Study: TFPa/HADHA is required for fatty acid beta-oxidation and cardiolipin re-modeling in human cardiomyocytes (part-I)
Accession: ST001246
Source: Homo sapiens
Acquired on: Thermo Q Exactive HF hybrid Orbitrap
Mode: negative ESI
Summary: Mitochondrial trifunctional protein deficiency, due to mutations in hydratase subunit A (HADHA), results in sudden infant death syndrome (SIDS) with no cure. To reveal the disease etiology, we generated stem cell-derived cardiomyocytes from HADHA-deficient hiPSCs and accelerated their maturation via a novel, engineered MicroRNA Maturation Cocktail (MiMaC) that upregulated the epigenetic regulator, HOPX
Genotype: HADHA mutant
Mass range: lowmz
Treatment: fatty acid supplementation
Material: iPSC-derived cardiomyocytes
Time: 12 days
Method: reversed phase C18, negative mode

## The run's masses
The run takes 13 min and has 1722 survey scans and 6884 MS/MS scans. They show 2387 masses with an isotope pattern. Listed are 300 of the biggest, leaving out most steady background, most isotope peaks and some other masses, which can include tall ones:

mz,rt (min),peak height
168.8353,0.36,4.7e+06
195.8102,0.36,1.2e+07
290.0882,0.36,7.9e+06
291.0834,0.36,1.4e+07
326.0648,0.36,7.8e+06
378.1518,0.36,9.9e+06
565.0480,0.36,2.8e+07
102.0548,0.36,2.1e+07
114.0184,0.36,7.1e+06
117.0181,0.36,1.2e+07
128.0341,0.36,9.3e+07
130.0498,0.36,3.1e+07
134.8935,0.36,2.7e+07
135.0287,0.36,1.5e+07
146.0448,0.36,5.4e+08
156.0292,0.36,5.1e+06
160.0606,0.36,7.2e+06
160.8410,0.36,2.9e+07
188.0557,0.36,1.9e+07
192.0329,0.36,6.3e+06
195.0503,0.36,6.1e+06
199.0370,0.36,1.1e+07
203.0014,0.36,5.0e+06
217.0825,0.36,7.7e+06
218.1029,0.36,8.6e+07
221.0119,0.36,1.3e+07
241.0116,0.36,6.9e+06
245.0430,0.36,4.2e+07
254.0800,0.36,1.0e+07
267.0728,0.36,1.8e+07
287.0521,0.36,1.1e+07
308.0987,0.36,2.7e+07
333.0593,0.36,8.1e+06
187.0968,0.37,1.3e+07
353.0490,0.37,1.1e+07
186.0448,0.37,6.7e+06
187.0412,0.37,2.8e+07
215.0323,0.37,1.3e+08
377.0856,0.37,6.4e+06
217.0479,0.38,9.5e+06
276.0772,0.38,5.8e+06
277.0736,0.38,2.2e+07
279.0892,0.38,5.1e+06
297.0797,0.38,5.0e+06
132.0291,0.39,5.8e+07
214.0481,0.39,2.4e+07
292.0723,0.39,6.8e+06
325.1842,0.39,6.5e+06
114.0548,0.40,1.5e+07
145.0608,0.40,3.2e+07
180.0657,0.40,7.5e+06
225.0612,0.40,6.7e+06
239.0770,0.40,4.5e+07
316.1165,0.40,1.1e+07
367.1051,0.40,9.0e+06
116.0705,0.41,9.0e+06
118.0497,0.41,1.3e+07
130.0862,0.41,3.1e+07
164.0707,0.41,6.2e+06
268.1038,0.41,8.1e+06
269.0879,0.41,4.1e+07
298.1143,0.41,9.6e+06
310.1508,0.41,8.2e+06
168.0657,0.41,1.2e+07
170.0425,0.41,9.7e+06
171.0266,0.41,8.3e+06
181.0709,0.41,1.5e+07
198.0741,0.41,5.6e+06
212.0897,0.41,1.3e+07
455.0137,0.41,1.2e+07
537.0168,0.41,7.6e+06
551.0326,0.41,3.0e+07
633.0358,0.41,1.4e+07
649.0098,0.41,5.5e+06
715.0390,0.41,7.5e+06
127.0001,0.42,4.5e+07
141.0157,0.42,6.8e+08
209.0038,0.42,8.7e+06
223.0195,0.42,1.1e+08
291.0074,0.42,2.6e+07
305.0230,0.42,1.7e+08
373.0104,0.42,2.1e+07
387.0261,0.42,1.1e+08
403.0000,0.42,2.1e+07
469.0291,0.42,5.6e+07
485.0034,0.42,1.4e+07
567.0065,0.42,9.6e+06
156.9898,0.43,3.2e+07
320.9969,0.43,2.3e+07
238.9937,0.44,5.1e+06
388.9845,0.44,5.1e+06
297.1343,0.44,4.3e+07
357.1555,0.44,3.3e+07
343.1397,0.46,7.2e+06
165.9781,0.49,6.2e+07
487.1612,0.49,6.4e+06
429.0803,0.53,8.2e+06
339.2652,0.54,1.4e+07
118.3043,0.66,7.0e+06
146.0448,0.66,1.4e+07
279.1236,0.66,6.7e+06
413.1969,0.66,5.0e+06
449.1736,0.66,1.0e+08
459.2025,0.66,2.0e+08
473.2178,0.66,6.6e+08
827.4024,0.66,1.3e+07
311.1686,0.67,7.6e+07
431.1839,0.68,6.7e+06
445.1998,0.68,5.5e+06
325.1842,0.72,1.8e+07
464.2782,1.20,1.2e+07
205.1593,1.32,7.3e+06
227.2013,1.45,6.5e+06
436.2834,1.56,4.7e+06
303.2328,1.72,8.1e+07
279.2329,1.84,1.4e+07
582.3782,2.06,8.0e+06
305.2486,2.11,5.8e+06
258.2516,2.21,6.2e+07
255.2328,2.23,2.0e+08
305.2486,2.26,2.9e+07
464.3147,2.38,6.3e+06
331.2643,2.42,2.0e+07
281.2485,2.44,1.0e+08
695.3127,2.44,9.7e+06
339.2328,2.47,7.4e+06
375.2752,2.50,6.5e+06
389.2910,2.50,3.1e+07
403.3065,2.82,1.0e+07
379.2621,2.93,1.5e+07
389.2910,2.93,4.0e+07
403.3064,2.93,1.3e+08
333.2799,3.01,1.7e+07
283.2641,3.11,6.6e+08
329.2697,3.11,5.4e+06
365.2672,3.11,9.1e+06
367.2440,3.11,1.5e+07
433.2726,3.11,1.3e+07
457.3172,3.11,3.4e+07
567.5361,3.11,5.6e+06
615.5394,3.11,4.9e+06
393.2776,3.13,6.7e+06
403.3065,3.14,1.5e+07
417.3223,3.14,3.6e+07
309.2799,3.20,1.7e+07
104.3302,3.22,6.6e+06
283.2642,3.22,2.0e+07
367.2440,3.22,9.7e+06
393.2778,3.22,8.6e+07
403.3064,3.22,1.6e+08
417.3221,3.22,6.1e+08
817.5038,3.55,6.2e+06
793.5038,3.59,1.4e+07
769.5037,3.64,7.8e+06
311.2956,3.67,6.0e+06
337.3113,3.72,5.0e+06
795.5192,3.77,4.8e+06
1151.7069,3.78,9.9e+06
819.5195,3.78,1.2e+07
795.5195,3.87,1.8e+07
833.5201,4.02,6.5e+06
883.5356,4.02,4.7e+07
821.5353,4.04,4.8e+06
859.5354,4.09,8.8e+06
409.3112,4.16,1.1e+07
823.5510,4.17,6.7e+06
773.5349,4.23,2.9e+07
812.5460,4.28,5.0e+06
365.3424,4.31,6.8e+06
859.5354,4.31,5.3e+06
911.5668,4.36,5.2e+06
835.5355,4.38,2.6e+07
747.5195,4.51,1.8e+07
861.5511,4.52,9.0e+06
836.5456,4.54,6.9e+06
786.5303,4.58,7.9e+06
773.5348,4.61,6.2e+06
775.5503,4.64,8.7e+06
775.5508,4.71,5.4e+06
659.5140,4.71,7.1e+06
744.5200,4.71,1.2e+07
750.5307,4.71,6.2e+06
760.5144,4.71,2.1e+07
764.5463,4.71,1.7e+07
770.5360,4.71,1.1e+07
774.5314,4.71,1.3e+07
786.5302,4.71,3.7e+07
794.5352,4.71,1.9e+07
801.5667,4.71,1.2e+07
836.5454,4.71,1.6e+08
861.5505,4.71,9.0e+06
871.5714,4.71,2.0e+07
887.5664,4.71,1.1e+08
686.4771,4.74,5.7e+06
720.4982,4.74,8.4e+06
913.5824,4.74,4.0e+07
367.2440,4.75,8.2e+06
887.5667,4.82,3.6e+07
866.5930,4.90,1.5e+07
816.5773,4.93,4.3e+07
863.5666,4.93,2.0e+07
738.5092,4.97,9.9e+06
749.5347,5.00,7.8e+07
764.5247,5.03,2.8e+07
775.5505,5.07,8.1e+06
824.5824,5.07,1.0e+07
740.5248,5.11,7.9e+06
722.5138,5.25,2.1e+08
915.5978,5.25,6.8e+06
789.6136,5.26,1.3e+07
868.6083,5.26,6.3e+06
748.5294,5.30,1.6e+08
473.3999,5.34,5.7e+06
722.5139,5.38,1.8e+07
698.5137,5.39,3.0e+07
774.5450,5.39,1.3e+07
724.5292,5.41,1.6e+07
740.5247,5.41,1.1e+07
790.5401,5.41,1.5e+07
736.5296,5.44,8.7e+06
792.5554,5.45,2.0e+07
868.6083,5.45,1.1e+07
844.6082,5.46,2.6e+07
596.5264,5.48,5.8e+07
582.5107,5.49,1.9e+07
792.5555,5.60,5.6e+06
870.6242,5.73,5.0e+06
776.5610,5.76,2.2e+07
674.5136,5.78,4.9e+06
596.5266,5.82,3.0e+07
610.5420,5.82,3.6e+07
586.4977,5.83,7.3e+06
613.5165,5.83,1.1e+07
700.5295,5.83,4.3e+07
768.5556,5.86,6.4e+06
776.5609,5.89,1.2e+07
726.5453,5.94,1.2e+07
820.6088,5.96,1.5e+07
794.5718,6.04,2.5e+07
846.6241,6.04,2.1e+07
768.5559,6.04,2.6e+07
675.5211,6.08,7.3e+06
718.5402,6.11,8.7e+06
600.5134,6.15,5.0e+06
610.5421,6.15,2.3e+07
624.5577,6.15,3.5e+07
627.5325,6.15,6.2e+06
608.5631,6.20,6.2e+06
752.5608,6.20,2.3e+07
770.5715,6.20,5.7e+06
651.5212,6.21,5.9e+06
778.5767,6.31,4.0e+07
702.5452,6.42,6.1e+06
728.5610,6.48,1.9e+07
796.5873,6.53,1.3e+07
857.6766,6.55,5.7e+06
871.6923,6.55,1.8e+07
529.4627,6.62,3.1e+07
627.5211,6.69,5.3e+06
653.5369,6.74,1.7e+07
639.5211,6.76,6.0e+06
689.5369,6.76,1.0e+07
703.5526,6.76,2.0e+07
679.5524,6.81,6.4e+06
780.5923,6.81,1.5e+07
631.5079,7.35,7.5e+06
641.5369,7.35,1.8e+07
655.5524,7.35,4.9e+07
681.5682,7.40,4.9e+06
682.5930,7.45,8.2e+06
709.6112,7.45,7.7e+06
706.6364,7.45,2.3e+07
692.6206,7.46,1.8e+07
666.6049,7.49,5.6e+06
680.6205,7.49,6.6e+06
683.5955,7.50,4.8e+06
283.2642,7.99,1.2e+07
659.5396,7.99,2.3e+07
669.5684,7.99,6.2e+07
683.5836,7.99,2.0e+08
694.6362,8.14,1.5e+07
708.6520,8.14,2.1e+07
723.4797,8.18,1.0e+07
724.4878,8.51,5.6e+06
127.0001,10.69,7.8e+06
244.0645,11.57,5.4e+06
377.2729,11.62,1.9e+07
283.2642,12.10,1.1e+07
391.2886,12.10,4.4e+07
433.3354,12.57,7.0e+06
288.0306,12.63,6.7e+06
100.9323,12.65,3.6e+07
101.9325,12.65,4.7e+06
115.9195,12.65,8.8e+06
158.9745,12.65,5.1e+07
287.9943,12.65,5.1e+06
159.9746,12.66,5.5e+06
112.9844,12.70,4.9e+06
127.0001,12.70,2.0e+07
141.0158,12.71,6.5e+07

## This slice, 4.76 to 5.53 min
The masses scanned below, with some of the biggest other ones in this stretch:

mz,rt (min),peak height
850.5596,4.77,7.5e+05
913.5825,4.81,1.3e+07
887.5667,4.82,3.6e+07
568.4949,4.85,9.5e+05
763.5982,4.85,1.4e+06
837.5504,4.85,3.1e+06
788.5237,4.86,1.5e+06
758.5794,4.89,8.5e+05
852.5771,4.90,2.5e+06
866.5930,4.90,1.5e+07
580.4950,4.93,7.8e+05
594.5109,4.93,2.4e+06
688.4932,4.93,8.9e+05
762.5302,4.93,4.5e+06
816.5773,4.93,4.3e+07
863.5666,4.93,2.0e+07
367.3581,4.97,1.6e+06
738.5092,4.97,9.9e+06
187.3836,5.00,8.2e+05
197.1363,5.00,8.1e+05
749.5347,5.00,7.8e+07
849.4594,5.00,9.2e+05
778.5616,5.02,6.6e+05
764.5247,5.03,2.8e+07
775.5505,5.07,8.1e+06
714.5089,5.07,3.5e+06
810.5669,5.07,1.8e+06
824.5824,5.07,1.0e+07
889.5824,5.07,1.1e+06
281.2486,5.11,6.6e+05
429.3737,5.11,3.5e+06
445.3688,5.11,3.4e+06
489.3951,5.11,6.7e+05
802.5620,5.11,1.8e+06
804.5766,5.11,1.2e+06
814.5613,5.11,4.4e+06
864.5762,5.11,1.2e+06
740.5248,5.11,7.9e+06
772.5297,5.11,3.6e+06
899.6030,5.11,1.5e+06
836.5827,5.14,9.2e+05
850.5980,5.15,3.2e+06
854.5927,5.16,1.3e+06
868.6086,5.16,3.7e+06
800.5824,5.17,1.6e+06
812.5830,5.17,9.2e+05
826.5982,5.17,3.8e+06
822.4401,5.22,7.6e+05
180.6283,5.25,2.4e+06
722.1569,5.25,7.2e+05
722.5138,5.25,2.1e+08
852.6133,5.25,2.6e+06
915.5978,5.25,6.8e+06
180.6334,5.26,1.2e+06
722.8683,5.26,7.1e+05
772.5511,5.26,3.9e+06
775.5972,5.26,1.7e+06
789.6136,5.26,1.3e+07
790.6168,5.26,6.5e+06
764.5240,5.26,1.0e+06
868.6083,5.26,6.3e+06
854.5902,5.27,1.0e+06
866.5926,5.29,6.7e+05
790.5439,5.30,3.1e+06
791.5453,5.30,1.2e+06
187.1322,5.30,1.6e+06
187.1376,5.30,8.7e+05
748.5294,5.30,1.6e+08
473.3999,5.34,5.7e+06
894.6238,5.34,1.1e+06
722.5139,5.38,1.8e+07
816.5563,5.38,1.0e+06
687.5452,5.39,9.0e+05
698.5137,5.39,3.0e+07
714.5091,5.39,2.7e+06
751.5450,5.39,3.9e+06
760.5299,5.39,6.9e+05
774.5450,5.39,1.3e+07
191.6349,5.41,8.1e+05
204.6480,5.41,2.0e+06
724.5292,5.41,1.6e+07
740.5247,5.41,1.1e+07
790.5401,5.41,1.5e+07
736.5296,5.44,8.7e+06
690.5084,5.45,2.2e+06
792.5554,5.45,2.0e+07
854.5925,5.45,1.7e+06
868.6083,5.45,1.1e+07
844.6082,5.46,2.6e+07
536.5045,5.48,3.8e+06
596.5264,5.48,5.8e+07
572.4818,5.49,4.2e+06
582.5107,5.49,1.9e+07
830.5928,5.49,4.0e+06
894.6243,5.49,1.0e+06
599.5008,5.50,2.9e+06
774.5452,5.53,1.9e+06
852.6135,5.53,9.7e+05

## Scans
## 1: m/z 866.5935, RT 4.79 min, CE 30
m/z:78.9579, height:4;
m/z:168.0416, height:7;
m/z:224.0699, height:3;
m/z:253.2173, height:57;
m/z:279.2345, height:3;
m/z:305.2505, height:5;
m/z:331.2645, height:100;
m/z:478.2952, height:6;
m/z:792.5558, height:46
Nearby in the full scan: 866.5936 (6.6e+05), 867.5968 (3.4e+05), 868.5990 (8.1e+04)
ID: [M+CH3COO]- of PC 16:1_22:4, C46H82NO8P (rule-based lipid annotation).
Assigned peaks: 253.2173 = C16H29O2-; 331.2645 = C22H35O2-; 478.2952 = C23H45NO7P-; 792.5558 = C45H79NO8P- (loss of C3H6O2)

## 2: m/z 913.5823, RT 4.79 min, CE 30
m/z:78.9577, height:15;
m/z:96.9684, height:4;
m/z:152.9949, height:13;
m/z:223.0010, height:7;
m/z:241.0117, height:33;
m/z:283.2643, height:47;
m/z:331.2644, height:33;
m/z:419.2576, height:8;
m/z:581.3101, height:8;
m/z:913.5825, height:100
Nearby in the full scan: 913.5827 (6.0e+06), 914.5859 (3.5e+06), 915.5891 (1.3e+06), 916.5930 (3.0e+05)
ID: phosphatidylinositol; PI 18:0_22:4; C49H87O13P; [M-H]-.
Assigned peaks: 152.9949 = C3H6O5P-; 223.0010 = C6H8O7P-; 241.0117 = C6H10O8P-; 283.2643 = C18H35O2-; 331.2644 = C22H35O2-; 419.2576 = C21H40O6P-; 581.3101 = C27H50O11P-; 913.5825 = C49H86O13P- precursor

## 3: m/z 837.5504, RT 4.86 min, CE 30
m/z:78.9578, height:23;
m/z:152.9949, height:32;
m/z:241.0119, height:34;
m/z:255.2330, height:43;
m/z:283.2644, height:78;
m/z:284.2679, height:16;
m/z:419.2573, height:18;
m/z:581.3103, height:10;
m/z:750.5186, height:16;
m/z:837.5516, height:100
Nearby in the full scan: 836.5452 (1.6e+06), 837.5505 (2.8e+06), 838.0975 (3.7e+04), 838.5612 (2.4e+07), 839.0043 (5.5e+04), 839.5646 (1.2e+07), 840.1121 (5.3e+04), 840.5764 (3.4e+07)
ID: Lipid PS 40:5 (C46H80NO10P, [M-H]-); chains and positions are not fixed. The selected precursor is its M+1 isotope peak. Estimated probability 0.93.

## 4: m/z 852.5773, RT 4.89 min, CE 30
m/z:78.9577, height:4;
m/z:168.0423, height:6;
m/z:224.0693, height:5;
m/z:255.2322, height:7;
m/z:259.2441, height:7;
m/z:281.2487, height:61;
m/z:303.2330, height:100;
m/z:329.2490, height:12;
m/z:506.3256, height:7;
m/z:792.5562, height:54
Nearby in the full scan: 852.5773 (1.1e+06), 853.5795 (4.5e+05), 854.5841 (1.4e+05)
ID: Comes out with scan 1, and the two masses fit one molecule, C46H82NO8P, as [M+CH3COO]- there and [M+HCOO]- here. Fragments are those of a phosphatidylcholine. Mass fits PC 18:1_20:4, C46H82NO8P, as [M+HCOO]-. Chain lengths come from the fragments; sn-positions and double-bond positions are open.
Assigned peaks: 168.0423 = C4H11NO4P-; 224.0693 = C7H15NO5P-; 255.2322 = C16H31O2-; 281.2487 = C18H33O2-; 303.2330 = C20H31O2-; 329.2490 = C22H33O2-; 506.3256 = C25H49NO7P-; 792.5562 = C45H79NO8P- (loss of C2H4O2)

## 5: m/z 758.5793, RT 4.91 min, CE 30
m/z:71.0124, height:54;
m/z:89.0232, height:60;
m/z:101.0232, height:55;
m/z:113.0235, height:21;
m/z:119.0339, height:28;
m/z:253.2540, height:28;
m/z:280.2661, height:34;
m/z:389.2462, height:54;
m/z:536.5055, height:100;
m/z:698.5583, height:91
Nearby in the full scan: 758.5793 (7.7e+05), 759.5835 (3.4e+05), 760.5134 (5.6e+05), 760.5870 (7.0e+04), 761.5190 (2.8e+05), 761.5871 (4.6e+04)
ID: The ion is C42H80NO10-.

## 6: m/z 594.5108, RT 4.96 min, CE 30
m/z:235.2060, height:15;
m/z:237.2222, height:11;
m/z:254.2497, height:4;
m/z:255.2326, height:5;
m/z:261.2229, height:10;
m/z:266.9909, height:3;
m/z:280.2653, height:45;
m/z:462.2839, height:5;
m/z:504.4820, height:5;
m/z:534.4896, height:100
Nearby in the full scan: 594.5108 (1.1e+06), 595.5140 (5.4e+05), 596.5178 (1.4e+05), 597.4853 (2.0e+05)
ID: Tentatively the lipid Cer 34:2;O2 (C34H65NO3, [M+CH3COO]-). Estimated probability 0.64.
Assigned peaks: 235.2060 = C16H27O-; 237.2222 = C16H29O-; 255.2326 = C16H31O2-; 261.2229 = C18H29O-; 280.2653 = C18H34NO-; 534.4896 = C34H64NO3- (loss of C2H4O2)

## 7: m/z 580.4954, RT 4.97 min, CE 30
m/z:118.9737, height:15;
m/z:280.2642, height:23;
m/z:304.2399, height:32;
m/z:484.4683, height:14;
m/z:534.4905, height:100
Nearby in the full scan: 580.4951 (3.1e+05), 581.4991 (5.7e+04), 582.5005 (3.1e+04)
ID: Comes out with scan 6, and the two masses fit one molecule, C34H65NO3, as [M+CH3COO]- there and [M+HCOO]- here. So this ion is probably C35H66NO5-.
Assigned peaks: 280.2642 = C18H34NO-; 304.2399 = C20H32O2-•; 534.4905 = C34H64NO3- (loss of CH2O2)

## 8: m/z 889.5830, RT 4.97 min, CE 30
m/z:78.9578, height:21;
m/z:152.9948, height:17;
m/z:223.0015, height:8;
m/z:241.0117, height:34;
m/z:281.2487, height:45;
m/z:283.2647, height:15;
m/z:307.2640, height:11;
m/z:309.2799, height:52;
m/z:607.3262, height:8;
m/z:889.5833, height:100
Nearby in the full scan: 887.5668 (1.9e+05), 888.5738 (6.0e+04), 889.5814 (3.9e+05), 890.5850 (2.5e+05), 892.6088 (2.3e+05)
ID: [M-H]- of PI 18:1_20:1, C47H87O13P (rule-based lipid annotation). Double-bond positions are not determined.
Assigned peaks: 152.9948 = C3H6O5P-; 223.0015 = C6H8O7P-; 241.0117 = C6H10O8P-; 281.2487 = C18H33O2-; 283.2647 = C18H35O2-; 307.2640 = C20H35O2-; 309.2799 = C20H37O2-; 607.3262 = C29H52O11P-; 889.5833 = C47H86O13P- precursor

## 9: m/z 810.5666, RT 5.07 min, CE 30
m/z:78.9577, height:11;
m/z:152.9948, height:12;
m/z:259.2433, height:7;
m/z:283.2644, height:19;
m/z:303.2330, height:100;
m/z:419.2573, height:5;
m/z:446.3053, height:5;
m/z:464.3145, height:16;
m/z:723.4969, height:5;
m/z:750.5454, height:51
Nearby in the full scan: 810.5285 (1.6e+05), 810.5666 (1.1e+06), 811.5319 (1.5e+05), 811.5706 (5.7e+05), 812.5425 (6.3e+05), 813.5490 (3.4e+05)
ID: Ion C45H81NO9P-, likely [M+HCOO]- of C44H80NO7P; structure open. Estimated probability 0.98. Likely class: Glycerophospholipids.
Assigned peaks: 152.9948 = C3H6O5P-; 259.2433 = C19H31-; 283.2644 = C18H35O2-; 303.2330 = C20H31O2-; 419.2573 = C21H40O6P-; 464.3145 = C23H47NO6P-; 723.4969 = C41H72O8P- (loss of C4H9NO); 750.5454 = C43H77NO7P- (loss of C2H4O2)

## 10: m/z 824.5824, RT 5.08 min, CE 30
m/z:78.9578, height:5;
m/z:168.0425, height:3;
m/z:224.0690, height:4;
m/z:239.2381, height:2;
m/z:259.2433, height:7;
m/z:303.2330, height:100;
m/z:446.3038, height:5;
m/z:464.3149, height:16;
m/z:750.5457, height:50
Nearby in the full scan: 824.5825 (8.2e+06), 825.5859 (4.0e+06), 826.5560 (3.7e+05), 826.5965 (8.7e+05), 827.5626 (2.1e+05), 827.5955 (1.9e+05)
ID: Elutes with scan 9, and the two masses fit one molecule, C44H80NO7P, as [M+HCOO]- there and [M+CH3COO]- here. Tentatively the lipid PC O-36:5 (C44H80NO7P, [M+CH3COO]-). Estimated probability 0.57.
Assigned peaks: 259.2433 = C19H31-; 303.2330 = C20H31O2-; 446.3038 = C23H45NO5P-; 464.3149 = C23H47NO6P-; 750.5457 = C43H77NO7P- (loss of C3H6O2)

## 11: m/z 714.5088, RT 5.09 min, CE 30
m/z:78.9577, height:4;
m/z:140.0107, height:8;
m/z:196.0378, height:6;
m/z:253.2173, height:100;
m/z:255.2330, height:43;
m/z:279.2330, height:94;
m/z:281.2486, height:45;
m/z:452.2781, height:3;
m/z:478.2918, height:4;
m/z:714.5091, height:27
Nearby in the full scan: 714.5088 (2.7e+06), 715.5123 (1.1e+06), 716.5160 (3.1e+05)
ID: PE 34:2, C39H74NO8P, [M-H]-; phosphatidylethanolamine by its class-specific fragments. Only the total of carbons and double bonds is known.
Assigned peaks: 196.0378 = C5H11NO5P-; 253.2173 = C16H29O2-; 255.2330 = C16H31O2-; 279.2330 = C18H31O2-; 281.2486 = C18H33O2-; 714.5091 = C39H73NO8P- precursor

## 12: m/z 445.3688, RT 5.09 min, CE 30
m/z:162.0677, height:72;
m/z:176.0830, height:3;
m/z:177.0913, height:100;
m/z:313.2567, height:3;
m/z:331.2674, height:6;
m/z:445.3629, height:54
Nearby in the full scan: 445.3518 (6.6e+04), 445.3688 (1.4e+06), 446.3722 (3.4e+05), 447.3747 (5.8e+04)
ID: Tentative formulas, best first: C23H50N4O2P- 0.29.

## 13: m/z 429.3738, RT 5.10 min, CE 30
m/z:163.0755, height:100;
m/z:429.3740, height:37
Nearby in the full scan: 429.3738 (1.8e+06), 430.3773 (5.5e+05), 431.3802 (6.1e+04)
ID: Likely alpha-Tocopherol, Cc1c(C)c2c(c(C)c1O)CCC(C)(CCCC(C)CCCC(C)CCCC(C)C)O2 or a close isomer (C29H50O2, [M-H]-). Estimated probability 0.76. Likely class: Prenol lipids. A better scan would help confirm this.
Assigned peaks: 163.0755 = C10H11O2-; 429.3740 = C29H49O2- precursor
Possible structures for C29H50O2 [M-H]- (probability): alpha-Tocopherol, Cc1c(C)c2c(c(C)c1O)CCC(C)(CCCC(C)CCCC(C)CCCC(C)C)O2: 28%; Cc1c(C)c2c(c(C)c1O)CCC(C)(CCCC(C)CC(C)CCCCCC(C)C)O2: 10%; CCC(CCCC(C)CCCC(C)C)CCC1(C)CCc2c(C)c(O)c(C)c(C)c2O1: 5%; CCCCCCC(C)CCCC(C)CCCC1(C)CCc2c(C)c(O)c(C)c(C)c2O1: 5%; CCc1c(O)cc(C)c2c1CCC(C)(CCCC(C)CCCC(C)CCCC(C)C)O2: 4%; other: 48%

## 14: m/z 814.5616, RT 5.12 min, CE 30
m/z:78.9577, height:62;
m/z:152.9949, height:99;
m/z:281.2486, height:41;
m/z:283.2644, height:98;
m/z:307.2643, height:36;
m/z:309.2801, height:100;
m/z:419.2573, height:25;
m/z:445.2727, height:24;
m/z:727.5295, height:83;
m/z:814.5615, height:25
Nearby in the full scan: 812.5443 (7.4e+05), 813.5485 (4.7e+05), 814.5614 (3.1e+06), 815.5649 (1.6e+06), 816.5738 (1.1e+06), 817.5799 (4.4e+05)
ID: [M-H]- of PS 38:2, C44H82NO10P (rule-based lipid annotation). Sum composition; the individual chains are not resolved.
Assigned peaks: 152.9949 = C3H6O5P-; 281.2486 = C18H33O2-; 283.2644 = C18H35O2-; 307.2643 = C20H35O2-; 309.2801 = C20H37O2-; 419.2573 = C21H40O6P-; 445.2727 = C23H42O6P-; 727.5295 = C41H76O8P- (loss of C3H5NO2); 814.5615 = C44H81NO10P- precursor

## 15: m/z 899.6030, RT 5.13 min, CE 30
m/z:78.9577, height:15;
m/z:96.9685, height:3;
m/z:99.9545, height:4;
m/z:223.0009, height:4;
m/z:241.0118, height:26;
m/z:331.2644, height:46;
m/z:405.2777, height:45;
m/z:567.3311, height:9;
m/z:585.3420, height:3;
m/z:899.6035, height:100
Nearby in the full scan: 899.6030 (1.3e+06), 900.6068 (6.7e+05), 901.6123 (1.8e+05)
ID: Ion C49H88O12P-, likely [M-H]- of C49H89O12P; structure open. Estimated probability 0.99. Likely class: Glycerophospholipids.
Assigned peaks: 223.0009 = C6H8O7P-; 241.0118 = C6H10O8P-; 331.2644 = C22H35O2-; 405.2777 = C21H42O5P-; 567.3311 = C27H52O10P-; 585.3420 = C27H54O11P-; 899.6035 = C49H88O12P- precursor

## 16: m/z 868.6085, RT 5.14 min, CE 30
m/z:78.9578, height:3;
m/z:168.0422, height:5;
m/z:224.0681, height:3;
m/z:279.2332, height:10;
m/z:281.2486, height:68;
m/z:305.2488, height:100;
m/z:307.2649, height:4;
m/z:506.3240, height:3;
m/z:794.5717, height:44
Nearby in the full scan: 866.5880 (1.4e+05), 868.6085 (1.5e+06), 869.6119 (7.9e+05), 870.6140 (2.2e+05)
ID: The fragments point to phosphatidylcholine: PC 18:1_20:3, C46H84NO8P, [M+CH3COO]-.
Assigned peaks: 168.0422 = C4H11NO4P-; 279.2332 = C18H31O2-; 281.2486 = C18H33O2-; 305.2488 = C20H33O2-; 794.5717 = C45H81NO8P- (loss of C3H6O2)

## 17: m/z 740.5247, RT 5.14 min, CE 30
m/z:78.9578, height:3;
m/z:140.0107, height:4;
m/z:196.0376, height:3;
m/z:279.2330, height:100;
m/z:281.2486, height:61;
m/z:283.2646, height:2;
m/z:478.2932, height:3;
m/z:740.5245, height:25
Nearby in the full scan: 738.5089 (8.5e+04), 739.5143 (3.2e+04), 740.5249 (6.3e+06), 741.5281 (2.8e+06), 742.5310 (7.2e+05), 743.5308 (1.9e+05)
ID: Level 3: PE 18:1_18:2 | C41H76NO8P | [M-H]-. Double-bond positions are not determined.
Assigned peaks: 279.2330 = C18H31O2-; 281.2486 = C18H33O2-; 740.5245 = C41H75NO8P- precursor

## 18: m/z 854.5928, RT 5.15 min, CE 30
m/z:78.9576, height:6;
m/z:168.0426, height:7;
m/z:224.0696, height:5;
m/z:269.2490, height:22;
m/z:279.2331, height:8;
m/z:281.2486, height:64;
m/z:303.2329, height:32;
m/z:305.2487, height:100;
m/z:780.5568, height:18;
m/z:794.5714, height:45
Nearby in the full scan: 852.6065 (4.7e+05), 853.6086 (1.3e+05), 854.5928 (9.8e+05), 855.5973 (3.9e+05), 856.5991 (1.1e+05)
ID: Elutes with scan 16, and the two masses fit one molecule, C46H84NO8P, as [M+CH3COO]- there and [M+HCOO]- here. That would make the ion C47H85NO10P-.
Assigned peaks: 168.0426 = C4H11NO4P-; 224.0696 = C7H15NO5P-; 269.2490 = C17H33O2-; 279.2331 = C18H31O2-; 281.2486 = C18H33O2-; 303.2329 = C20H31O2-; 305.2487 = C20H33O2-; 780.5568 = C44H79NO8P- (loss of C3H6O2); 794.5714 = C45H81NO8P- (loss of C2H4O2)

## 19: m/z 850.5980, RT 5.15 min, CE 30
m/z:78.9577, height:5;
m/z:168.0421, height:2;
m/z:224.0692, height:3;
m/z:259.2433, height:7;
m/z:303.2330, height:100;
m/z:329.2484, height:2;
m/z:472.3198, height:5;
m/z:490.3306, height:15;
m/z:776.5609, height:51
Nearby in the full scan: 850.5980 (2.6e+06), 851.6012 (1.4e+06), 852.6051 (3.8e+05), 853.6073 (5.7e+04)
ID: Tentatively the lipid PC O-38:6 (C46H82NO7P, [M+CH3COO]-). Estimated probability 0.58.
Assigned peaks: 259.2433 = C19H31-; 303.2330 = C20H31O2-; 472.3198 = C25H47NO5P-; 490.3306 = C25H49NO6P-; 776.5609 = C45H79NO7P- (loss of C3H6O2)

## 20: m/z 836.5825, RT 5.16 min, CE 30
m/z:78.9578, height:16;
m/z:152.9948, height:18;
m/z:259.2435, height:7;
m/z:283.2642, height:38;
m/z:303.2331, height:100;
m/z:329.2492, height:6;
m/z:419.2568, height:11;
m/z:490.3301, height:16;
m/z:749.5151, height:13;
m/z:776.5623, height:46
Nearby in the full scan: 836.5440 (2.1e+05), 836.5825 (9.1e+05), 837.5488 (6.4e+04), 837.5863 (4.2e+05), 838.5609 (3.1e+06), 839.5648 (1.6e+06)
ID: Appears at about the same time as scan 19, and the two masses fit one molecule, C46H82NO7P, as [M+CH3COO]- there and [M+HCOO]- here. Tentatively the lipid PC O-38:6 (C46H82NO7P, [M+HCOO]-). Estimated probability 0.53.
Assigned peaks: 152.9948 = C3H6O5P-; 259.2435 = C19H31-; 283.2642 = C18H35O2-; 303.2331 = C20H31O2-; 329.2492 = C22H33O2-; 419.2568 = C21H40O6P-; 490.3301 = C25H49NO6P-; 749.5151 = C46H72NO5P-•

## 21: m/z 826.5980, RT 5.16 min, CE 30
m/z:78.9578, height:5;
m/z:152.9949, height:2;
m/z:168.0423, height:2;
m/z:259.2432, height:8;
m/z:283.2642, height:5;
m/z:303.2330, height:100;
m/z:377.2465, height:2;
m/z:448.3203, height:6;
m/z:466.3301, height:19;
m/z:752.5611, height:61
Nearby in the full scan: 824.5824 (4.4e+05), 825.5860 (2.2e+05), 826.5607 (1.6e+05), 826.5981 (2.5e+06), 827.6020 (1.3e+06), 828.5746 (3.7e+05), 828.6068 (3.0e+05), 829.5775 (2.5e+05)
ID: Ion C46H85NO9P-, likely [M+CH3COO]- of C44H82NO7P; structure open. Estimated probability 0.97. Likely class: Glycerophospholipids.
Assigned peaks: 259.2432 = C19H31-; 283.2642 = C18H35O2-; 303.2330 = C20H31O2-; 448.3203 = C23H47NO5P-; 466.3301 = C23H49NO6P-; 752.5611 = C43H79NO7P- (loss of C3H6O2)

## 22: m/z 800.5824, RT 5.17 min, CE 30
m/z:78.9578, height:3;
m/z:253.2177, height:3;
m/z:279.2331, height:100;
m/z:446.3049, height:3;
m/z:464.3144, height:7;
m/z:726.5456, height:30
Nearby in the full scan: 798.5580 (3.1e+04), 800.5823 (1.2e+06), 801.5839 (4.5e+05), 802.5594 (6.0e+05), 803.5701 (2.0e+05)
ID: Ion C44H83NO9P-, likely [M+CH3COO]- of C42H80NO7P; structure open. Estimated probability 1.00. Likely class: Glycerophospholipids.
Assigned peaks: 279.2331 = C18H31O2-; 464.3144 = C23H47NO6P-; 726.5456 = C41H77NO7P- (loss of C3H6O2)

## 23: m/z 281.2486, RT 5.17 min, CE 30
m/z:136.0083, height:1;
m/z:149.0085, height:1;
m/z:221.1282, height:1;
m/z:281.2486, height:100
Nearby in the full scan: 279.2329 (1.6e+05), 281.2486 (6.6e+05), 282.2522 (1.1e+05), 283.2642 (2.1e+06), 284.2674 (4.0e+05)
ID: Tentative composition C18H33O2-. Possibly formed in the source.

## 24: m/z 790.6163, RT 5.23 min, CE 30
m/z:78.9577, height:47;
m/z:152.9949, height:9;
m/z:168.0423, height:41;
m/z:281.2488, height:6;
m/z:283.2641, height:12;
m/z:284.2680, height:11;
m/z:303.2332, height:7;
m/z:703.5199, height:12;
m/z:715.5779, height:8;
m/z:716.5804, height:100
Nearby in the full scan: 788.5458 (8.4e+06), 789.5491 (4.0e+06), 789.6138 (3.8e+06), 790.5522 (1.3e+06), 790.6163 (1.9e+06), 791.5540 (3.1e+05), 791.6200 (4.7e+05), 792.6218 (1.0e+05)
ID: The ion is C43H86N2O8P-. The selected precursor is its M+1 isotope peak.

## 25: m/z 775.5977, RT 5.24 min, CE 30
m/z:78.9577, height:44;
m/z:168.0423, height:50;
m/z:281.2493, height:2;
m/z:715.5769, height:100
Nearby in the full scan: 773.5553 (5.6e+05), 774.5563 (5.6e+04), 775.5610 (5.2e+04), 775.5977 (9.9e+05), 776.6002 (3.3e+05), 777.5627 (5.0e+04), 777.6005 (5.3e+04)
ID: Lipid SM 36:1;O2 (C41H83N2O6P, [M+HCOO]-); chains and positions are not fixed. Estimated probability 0.96.
Assigned peaks: 168.0423 = C4H11NO4P-; 715.5769 = C40H80N2O6P- (loss of C2H4O2)

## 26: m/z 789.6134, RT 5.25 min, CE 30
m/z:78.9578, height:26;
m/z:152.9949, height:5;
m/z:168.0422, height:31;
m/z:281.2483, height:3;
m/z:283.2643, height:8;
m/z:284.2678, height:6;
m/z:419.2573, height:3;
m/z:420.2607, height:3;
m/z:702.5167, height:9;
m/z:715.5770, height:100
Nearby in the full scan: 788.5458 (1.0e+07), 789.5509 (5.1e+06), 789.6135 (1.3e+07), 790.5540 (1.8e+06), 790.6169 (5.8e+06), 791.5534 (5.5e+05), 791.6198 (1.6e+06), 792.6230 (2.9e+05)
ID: Comes out with scan 25, and the two masses fit one molecule, C41H83N2O6P, as [M+HCOO]- there and [M+CH3COO]- here. That would make the ion C43H86N2O8P-.
Assigned peaks: 168.0422 = C4H11NO4P-; 283.2643 = C18H35O2-; 715.5770 = C40H80N2O6P- (loss of C3H6O2)

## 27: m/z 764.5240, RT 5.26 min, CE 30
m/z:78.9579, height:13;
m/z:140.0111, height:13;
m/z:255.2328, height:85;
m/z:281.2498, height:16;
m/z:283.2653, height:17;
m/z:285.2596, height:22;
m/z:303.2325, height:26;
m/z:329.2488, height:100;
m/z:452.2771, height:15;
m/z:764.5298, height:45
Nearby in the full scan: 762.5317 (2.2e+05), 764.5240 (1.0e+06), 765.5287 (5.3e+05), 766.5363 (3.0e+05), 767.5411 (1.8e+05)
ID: PE 16:0_22:5, C43H76NO8P, [M-H]-; phosphatidylethanolamine by its class-specific fragments. Double-bond positions are not determined.
Assigned peaks: 140.0111 = C2H7NO4P-; 255.2328 = C16H31O2-; 285.2596 = C21H33-; 303.2325 = C20H31O2-; 329.2488 = C22H33O2-; 452.2771 = C21H43NO7P-; 764.5298 = C43H75NO8P- precursor

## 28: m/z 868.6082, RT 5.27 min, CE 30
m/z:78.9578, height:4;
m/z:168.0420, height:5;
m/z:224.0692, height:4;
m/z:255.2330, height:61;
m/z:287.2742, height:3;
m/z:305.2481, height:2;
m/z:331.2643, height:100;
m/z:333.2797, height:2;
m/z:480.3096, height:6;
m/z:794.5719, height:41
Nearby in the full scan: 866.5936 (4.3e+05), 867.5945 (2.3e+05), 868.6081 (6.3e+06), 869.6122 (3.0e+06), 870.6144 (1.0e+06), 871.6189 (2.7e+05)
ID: Fragments are those of a phosphatidylcholine. Mass fits PC 16:0_22:4, C46H84NO8P, as [M+CH3COO]-.
Assigned peaks: 224.0692 = C7H15NO5P-; 255.2330 = C16H31O2-; 331.2643 = C22H35O2-; 480.3096 = C23H47NO7P-; 794.5719 = C45H81NO8P- (loss of C3H6O2)

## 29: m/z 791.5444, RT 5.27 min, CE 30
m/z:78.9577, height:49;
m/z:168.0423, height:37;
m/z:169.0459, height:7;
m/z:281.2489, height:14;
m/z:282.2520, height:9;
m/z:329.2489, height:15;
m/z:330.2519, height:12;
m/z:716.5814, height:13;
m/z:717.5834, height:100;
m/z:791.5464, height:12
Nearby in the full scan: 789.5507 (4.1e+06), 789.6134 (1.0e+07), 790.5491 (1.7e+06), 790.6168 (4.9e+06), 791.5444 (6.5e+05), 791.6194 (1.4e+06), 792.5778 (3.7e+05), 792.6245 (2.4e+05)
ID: Tentative composition C45H77NO8P-. The selected precursor is its M+1 isotope peak. The spectrum may be mixed.

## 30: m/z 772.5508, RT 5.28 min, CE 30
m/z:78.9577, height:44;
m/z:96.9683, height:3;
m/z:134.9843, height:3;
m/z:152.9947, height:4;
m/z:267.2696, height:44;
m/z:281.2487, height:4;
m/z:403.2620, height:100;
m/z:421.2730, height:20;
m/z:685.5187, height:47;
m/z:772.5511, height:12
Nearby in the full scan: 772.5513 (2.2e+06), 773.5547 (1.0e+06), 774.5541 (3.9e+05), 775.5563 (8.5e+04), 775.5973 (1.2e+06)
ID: Tentatively the lipid PS O-36:2 (C42H80NO9P, [M-H]-). Estimated probability 0.55.
Assigned peaks: 267.2696 = C18H35O-; 403.2620 = C21H40O5P-; 421.2730 = C21H42O6P-; 685.5187 = C39H74O7P- (loss of C3H5NO2); 772.5511 = C42H79NO9P- precursor

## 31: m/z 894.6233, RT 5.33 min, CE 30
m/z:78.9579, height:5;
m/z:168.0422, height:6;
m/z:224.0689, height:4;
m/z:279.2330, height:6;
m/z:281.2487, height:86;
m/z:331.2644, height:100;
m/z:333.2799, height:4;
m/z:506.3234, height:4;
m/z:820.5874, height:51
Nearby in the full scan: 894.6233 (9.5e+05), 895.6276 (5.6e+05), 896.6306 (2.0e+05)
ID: [M+CH3COO]- of PC 18:1_22:4, C48H86NO8P (rule-based lipid annotation). Double-bond positions are not determined.
Assigned peaks: 168.0422 = C4H11NO4P-; 279.2330 = C18H31O2-; 281.2487 = C18H33O2-; 331.2644 = C22H35O2-; 820.5874 = C47H83NO8P- (loss of C3H6O2)

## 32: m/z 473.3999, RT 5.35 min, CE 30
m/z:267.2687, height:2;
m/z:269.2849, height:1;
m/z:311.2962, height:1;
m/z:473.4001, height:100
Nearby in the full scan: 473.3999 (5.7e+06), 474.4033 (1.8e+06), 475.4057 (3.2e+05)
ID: Ion C31H53O3-, likely [M-H]- of C31H54O3; structure open. Estimated probability 0.99. Likely class: Fatty Acyls.
Assigned peaks: 267.2687 = C18H35O-; 269.2849 = C18H37O-; 311.2962 = C20H39O2-; 473.4001 = C31H53O3- precursor
Possible structures for C31H54O3 [M-H]- (probability): octadecyl 3-(3-tert-butyl-4-hydroxyphenyl)propanoate, CCCCCCCCCCCCCCCCCCOC(=O)CCc1ccc(O)c(C(C)(C)C)c1: 13%; other: 87%

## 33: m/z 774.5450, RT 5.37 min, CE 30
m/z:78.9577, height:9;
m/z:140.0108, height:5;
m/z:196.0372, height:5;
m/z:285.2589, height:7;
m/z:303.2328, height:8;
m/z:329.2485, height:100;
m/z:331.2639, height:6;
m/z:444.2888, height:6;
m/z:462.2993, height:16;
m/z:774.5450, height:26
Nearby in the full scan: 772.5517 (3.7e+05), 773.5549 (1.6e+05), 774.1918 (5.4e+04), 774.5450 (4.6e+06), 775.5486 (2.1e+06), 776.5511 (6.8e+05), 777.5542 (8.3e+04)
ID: Tentatively the lipid PE O-40:7 (C45H78NO7P, [M-H]-). Estimated probability 0.54.
Assigned peaks: 140.0108 = C2H7NO4P-; 196.0372 = C5H11NO5P-; 285.2589 = C21H33-; 303.2328 = C20H31O2-; 329.2485 = C22H33O2-; 331.2639 = C22H35O2-; 444.2888 = C23H43NO5P-; 462.2993 = C23H45NO6P-; 774.5450 = C45H77NO7P- precursor

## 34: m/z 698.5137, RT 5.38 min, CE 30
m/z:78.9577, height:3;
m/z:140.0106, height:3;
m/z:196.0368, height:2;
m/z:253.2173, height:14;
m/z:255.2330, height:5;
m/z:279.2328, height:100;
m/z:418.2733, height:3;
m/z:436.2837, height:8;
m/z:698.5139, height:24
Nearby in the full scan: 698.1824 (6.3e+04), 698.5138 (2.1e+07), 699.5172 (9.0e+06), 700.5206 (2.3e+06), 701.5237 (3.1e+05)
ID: Ion C39H73NO7P-, likely [M-H]- of C39H74NO7P; structure open. Estimated probability 1.00. Likely class: Glycerophospholipids.
Assigned peaks: 253.2173 = C16H29O2-; 255.2330 = C16H31O2-; 279.2328 = C18H31O2-; 436.2837 = C21H43NO6P-; 698.5139 = C39H73NO7P- precursor

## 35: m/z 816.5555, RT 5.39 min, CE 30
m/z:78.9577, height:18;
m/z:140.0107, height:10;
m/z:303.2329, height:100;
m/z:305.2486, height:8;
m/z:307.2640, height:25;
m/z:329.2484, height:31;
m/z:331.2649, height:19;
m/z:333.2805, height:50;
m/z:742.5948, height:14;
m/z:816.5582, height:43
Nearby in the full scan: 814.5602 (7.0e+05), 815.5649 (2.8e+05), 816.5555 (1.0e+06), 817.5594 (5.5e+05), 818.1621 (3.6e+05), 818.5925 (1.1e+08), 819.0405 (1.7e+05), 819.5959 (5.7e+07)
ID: Level 3: PE 42:7 | C47H80NO8P | [M-H]-. Sum composition; the individual chains are not resolved.
Assigned peaks: 140.0107 = C6H4O4-•; 303.2329 = C20H31O2-; 305.2486 = C20H33O2-; 307.2640 = C20H35O2-; 329.2484 = C22H33O2-; 331.2649 = C22H35O2-; 333.2805 = C22H37O2-; 816.5582 = C47H79NO8P- precursor

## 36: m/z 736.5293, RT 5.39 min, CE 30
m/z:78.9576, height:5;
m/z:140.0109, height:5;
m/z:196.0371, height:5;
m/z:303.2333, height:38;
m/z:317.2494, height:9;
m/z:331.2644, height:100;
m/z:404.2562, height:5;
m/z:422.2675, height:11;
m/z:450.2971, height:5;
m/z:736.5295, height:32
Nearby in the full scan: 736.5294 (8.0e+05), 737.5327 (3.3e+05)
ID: Ion C42H75NO7P-, likely [M-H]- of C42H76NO7P; structure open. Estimated probability 0.99. Likely class: Glycerophospholipids.
Assigned peaks: 140.0109 = C2H7NO4P-; 196.0371 = C5H11NO5P-; 303.2333 = C20H31O2-; 317.2494 = C21H33O2-; 331.2644 = C22H35O2-; 404.2562 = C20H39NO5P-; 422.2675 = C20H41NO6P-; 736.5295 = C42H75NO7P- precursor

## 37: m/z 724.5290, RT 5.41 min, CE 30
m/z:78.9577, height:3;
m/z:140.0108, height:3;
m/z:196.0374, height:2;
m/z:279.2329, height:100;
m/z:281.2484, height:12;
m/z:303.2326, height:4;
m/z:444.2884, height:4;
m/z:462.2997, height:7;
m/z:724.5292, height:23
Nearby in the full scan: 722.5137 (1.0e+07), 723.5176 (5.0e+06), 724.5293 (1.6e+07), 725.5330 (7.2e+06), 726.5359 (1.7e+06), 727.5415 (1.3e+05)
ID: Ion C41H75NO7P-, likely [M-H]- of C41H76NO7P; structure open. Estimated probability 1.00. Likely class: Glycerophospholipids.
Assigned peaks: 279.2329 = C18H31O2-; 281.2484 = C18H33O2-; 303.2326 = C20H31O2-; 462.2997 = C23H45NO6P-; 724.5292 = C41H75NO7P- precursor

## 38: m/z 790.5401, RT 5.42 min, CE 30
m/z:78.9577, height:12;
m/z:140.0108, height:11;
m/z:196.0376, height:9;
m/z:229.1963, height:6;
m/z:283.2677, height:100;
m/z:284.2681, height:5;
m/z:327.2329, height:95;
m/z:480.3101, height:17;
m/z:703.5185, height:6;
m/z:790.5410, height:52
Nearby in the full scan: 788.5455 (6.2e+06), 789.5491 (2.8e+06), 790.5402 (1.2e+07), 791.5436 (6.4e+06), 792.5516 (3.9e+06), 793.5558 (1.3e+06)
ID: The ion is C45H77NO8P-. Estimated probability 1.00. Likely class: Glycerophospholipids.
Assigned peaks: 140.0108 = C2H7NO4P-; 196.0376 = C5H11NO5P-; 229.1963 = C17H25-; 327.2329 = C22H31O2-; 480.3101 = C23H47NO7P-; 790.5410 = C45H77NO8P- precursor

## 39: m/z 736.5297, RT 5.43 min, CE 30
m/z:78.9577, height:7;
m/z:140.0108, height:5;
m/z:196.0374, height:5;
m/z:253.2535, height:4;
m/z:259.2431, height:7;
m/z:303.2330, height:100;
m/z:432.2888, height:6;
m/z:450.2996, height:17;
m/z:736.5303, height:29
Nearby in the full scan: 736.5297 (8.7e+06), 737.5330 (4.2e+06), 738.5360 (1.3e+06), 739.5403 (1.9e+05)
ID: Tentative composition C42H75NO7P-.
Assigned peaks: 140.0108 = C2H7NO4P-; 196.0374 = C5H11NO5P-; 259.2431 = C19H31-; 303.2330 = C20H31O2-; 432.2888 = C22H43NO5P-; 450.2996 = C22H45NO6P-; 736.5303 = C42H75NO7P- precursor

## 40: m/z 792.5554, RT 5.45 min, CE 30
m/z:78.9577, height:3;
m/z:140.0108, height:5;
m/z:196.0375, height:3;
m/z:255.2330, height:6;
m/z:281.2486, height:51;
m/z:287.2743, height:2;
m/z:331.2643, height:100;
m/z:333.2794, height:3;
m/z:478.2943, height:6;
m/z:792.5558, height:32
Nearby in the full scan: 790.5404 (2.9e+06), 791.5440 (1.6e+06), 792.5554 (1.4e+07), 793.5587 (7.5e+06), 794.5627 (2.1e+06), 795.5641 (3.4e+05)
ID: The fragments point to phosphatidylethanolamine: PE 18:1_22:4, C45H80NO8P, [M-H]-.
Assigned peaks: 140.0108 = C2H7NO4P-; 255.2330 = C16H31O2-; 281.2486 = C18H33O2-; 331.2643 = C22H35O2-; 478.2943 = C23H45NO7P-; 792.5558 = C45H79NO8P- precursor

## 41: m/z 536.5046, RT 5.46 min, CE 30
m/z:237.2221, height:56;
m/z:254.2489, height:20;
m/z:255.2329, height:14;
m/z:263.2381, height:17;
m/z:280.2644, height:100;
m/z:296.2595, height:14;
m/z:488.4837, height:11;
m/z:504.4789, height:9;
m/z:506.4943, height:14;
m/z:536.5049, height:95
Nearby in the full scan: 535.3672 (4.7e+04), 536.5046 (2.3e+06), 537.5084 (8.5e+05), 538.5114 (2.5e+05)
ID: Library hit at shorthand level: Cer 34:1;O2 | C34H67NO3 | [M-H]-. Sum composition; the individual chains are not resolved.
Assigned peaks: 237.2221 = C16H29O-; 254.2489 = C16H32NO-; 255.2329 = C16H31O2-; 263.2381 = C18H31O-; 280.2644 = C18H34NO-; 296.2595 = C18H34NO2-; 488.4837 = C33H62NO- (loss of CH4O2); 504.4789 = C33H62NO2- (loss of CH4O); 506.4943 = C33H64NO2- (loss of CH2O); 536.5049 = C34H66NO3- precursor

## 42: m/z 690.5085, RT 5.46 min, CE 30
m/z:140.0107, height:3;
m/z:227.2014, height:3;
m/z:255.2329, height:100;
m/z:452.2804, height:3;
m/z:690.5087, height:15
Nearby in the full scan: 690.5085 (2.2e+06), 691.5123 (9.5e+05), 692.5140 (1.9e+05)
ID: [M-H]- of PE 16:0_16:0, C37H74NO8P (rule-based lipid annotation).
Assigned peaks: 255.2329 = C16H31O2-; 690.5087 = C37H73NO8P- precursor

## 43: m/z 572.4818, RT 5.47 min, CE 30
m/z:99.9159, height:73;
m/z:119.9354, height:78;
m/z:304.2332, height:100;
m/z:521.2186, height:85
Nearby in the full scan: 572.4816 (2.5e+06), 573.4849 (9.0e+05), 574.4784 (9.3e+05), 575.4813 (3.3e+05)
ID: Elutes with scan 41, and the two masses fit one molecule, C34H67NO3, as [M-H]- there and [M+Cl]- here. That would make the ion C34H67ClNO3-.

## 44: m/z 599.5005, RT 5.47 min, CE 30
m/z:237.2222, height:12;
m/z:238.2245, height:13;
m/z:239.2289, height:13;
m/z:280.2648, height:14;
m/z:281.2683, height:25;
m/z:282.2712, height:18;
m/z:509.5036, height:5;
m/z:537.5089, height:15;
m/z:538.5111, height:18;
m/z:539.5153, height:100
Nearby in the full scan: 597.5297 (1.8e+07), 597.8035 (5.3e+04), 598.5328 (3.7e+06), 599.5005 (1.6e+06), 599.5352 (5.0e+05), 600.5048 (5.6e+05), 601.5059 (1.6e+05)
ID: Elutes with scan 41, and together they fit one molecule, C34H67NO3, as [M-H]- there and [M+NO3]- here. Without that clue: Reads as inorganic or metal-containing ion. A better scan would help confirm this. Estimated probability 0.78.

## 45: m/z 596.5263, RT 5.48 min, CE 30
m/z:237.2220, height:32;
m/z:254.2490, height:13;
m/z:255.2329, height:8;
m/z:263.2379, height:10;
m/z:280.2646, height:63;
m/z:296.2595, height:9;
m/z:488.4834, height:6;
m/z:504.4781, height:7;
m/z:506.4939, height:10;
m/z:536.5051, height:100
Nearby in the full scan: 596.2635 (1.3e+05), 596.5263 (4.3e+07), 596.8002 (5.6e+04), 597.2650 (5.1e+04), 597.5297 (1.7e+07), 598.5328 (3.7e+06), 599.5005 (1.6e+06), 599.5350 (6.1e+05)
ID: Appears at about the same time as scan 41, and the two masses fit one molecule, C34H67NO3, as [M-H]- there and [M+CH3COO]- here. So this ion is probably C36H70NO5-.
Assigned peaks: 237.2220 = C16H29O-; 254.2490 = C16H32NO-; 255.2329 = C16H31O2-; 263.2379 = C18H31O-; 280.2646 = C18H34NO-; 296.2595 = C18H34NO2-; 488.4834 = C33H62NO-; 504.4781 = C33H62NO2- (loss of C3H8O3); 506.4939 = C33H64NO2- (loss of C3H6O3); 536.5051 = C34H66NO3- (loss of C2H4O2)

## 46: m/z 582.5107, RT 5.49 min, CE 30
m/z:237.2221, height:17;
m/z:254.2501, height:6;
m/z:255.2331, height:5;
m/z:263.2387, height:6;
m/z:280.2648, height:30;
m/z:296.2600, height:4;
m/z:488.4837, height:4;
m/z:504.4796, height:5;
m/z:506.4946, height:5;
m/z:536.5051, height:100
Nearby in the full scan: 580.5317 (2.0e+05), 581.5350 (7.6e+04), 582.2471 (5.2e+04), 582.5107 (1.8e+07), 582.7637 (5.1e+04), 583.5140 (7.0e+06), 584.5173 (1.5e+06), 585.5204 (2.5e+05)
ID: Elutes with scan 41, and together they fit one molecule, C34H67NO3, as [M-H]- there and [M+HCOO]- here. So this ion is probably C35H68NO5-.
Assigned peaks: 237.2221 = C16H29O-; 255.2331 = C16H31O2-; 263.2387 = C18H31O-; 280.2648 = C18H34NO-; 296.2600 = C18H34NO2-; 488.4837 = C33H62NO- (loss of C2H6O4); 504.4796 = C33H62NO2- (loss of C2H6O3); 506.4946 = C33H64NO2- (loss of C2H4O3); 536.5051 = C34H66NO3- (loss of CH2O2)

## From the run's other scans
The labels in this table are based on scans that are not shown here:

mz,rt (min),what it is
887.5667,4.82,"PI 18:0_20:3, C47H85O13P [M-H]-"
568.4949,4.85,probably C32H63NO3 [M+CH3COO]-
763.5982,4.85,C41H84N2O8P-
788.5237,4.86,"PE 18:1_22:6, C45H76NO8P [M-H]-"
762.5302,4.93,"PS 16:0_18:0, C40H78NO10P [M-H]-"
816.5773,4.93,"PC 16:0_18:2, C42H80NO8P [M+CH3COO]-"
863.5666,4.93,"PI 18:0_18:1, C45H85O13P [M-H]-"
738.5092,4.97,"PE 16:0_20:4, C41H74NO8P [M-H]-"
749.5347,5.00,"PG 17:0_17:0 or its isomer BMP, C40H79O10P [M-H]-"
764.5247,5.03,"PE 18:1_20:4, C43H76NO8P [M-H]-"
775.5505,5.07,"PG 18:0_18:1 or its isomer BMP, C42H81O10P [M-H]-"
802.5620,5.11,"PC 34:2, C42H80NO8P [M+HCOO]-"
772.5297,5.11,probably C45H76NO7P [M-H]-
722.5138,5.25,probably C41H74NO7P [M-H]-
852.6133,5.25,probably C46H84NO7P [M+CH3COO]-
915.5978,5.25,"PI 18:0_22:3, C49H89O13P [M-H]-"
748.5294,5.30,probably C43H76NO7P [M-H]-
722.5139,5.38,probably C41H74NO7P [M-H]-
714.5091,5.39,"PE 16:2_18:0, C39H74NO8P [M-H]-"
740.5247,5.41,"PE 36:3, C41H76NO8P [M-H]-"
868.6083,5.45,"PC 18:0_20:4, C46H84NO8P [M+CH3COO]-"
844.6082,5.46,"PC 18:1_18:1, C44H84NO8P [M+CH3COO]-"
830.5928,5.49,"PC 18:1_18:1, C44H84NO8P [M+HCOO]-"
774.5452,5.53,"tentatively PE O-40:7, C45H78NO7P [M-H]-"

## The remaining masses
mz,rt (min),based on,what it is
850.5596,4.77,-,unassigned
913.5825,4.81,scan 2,"PI 18:0_22:4, C49H87O13P [M-H]-"
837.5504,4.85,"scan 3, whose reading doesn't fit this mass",unassigned
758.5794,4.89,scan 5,probably C42H80NO10-
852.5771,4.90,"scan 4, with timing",probably [M+HCOO]- of the molecule that gives 866.5930 (PC 16:1_22:4)
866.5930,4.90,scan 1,"PC 16:1_22:4, C46H82NO8P [M+CH3COO]-"
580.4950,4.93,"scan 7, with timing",probably [M+HCOO]- of the molecule that gives 594.5109 (tentatively Cer 34:2;O2)
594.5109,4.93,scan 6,"tentatively Cer 34:2;O2, C34H65NO3 [M+CH3COO]-"
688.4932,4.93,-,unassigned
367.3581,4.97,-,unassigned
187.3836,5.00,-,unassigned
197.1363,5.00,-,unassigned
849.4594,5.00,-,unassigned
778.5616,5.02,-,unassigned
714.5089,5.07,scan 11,"PE 34:2, C39H74NO8P [M-H]-"
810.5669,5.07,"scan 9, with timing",probably [M+HCOO]- of the molecule that gives 824.5824 (tentatively PC O-36:5)
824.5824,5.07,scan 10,"tentatively PC O-36:5, C44H80NO7P [M+CH3COO]-"
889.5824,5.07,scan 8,"PI 18:1_20:1, C47H87O13P [M-H]-"
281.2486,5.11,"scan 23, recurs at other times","tentatively C18H33O2- (perhaps background, or a peak's tail)"
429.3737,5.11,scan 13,"likely alpha-Tocopherol or an isomer, C29H50O2 [M-H]-"
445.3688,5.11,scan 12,unassigned
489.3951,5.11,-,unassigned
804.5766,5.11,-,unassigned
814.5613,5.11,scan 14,"PS 38:2, C44H82NO10P [M-H]-"
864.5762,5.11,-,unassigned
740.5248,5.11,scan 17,"PE 18:1_18:2, C41H76NO8P [M-H]-"
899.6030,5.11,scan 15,probably C49H89O12P [M-H]-
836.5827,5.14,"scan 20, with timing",probably [M+HCOO]- of the molecule that gives 850.5980 (tentatively PC O-38:6)
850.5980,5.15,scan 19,"tentatively PC O-38:6, C46H82NO7P [M+CH3COO]-"
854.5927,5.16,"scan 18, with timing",probably [M+HCOO]- of the molecule that gives 868.6086 (PC 18:1_20:3)
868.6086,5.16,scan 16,"PC 18:1_20:3, C46H84NO8P [M+CH3COO]-"
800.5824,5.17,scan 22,probably C42H80NO7P [M+CH3COO]-
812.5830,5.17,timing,probably [M+HCOO]- of the molecule that gives 826.5982 (C44H82NO7P)
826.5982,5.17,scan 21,probably C44H82NO7P [M+CH3COO]-
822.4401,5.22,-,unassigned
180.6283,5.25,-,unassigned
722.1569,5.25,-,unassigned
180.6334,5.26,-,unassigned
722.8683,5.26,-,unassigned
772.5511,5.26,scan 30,"tentatively PS O-36:2, C42H80NO9P [M-H]-"
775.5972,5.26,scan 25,"SM 36:1;O2, C41H83N2O6P [M+HCOO]-"
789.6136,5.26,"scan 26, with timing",probably [M+CH3COO]- of the molecule that gives 775.5972 (SM 36:1;O2)
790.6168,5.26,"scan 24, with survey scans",probably an isotope peak of 789.6136
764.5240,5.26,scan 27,"PE 16:0_22:5, C43H76NO8P [M-H]-"
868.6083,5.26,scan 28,"PC 16:0_22:4, C46H84NO8P [M+CH3COO]-"
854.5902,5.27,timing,probably [M+HCOO]- of the molecule that gives 868.6083 (PC 16:0_22:4)
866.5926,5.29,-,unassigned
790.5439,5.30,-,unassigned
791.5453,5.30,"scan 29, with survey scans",probably an isotope peak of 790.5439
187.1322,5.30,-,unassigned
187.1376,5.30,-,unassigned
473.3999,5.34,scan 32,probably C31H54O3 [M-H]-
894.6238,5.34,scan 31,"PC 18:1_22:4, C48H86NO8P [M+CH3COO]-"
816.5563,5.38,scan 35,"PE 42:7, C47H80NO8P [M-H]-"
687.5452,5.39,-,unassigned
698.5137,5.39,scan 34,probably C39H74NO7P [M-H]-
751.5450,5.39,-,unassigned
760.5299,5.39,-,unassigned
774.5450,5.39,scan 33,"tentatively PE O-40:7, C45H78NO7P [M-H]-"
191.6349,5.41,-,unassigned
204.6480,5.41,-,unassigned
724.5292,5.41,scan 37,probably C41H76NO7P [M-H]-
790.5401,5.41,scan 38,C45H77NO8P-
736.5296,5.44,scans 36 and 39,probably C42H76NO7P [M-H]-
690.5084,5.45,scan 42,"PE 16:0_16:0, C37H74NO8P [M-H]-"
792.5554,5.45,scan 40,"PE 18:1_22:4, C45H80NO8P [M-H]-"
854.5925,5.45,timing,probably [M+HCOO]- of the molecule that gives 868.6083 (PC 18:0_20:4)
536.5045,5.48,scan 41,"putatively Cer 34:1;O2, C34H67NO3 [M-H]-"
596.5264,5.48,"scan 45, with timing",probably [M+CH3COO]- of the molecule that gives 536.5045 (putatively Cer 34:1;O2)
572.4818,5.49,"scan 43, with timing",probably [M+Cl]- of the molecule that gives 536.5045 (putatively Cer 34:1;O2)
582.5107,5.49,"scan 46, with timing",probably [M+HCOO]- of the molecule that gives 536.5045 (putatively Cer 34:1;O2)
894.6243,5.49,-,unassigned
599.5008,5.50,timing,probably [M+NO3]- of the molecule that gives 536.5045 (putatively Cer 34:1;O2)
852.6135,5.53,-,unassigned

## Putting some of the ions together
- At 4.90 min, 2 masses probably come from one molecule, PC 16:1_22:4 (C46H82NO8P): 866.5930 [M+CH3COO]- and 852.5771 [M+HCOO]-.
- At 4.93 min, 2 masses probably come from one molecule, tentatively Cer 34:2;O2 (C34H65NO3): 594.5109 [M+CH3COO]- and 580.4950 [M+HCOO]-.
- At 5.07 min, 2 masses probably come from one molecule, tentatively PC O-36:5 (C44H80NO7P): 824.5824 [M+CH3COO]- and 810.5669 [M+HCOO]-.
- At 5.15 min, 2 masses probably come from one molecule, tentatively PC O-38:6 (C46H82NO7P): 850.5980 [M+CH3COO]- and 836.5827 [M+HCOO]-.
- At 5.16 min, 2 masses probably come from one molecule, PC 18:1_20:3 (C46H84NO8P): 868.6086 [M+CH3COO]- and 854.5927 [M+HCOO]-.
- At 5.17 min, 2 masses probably come from one molecule, C44H82NO7P: 826.5982 [M+CH3COO]- and 812.5830 [M+HCOO]-.
- At 5.26 min, 2 masses probably come from one molecule, SM 36:1;O2 (C41H83N2O6P): 775.5972 [M+HCOO]- and 789.6136 [M+CH3COO]-.
- At 5.26 min, 2 masses probably come from one molecule, PC 16:0_22:4 (C46H84NO8P): 868.6083 [M+CH3COO]- and 854.5902 [M+HCOO]-.
- At 5.45 min, 2 masses probably come from one molecule, PC 18:0_20:4 (C46H84NO8P): 868.6083 [M+CH3COO]- and 854.5925 [M+HCOO]-.
- At 5.48 min, 5 masses probably come from one molecule, putatively Cer 34:1;O2 (C34H67NO3): 536.5045 [M-H]-, 582.5107 [M+HCOO]-, 596.5264 [M+CH3COO]-, 572.4818 [M+Cl]- and 599.5008 [M+NO3]-.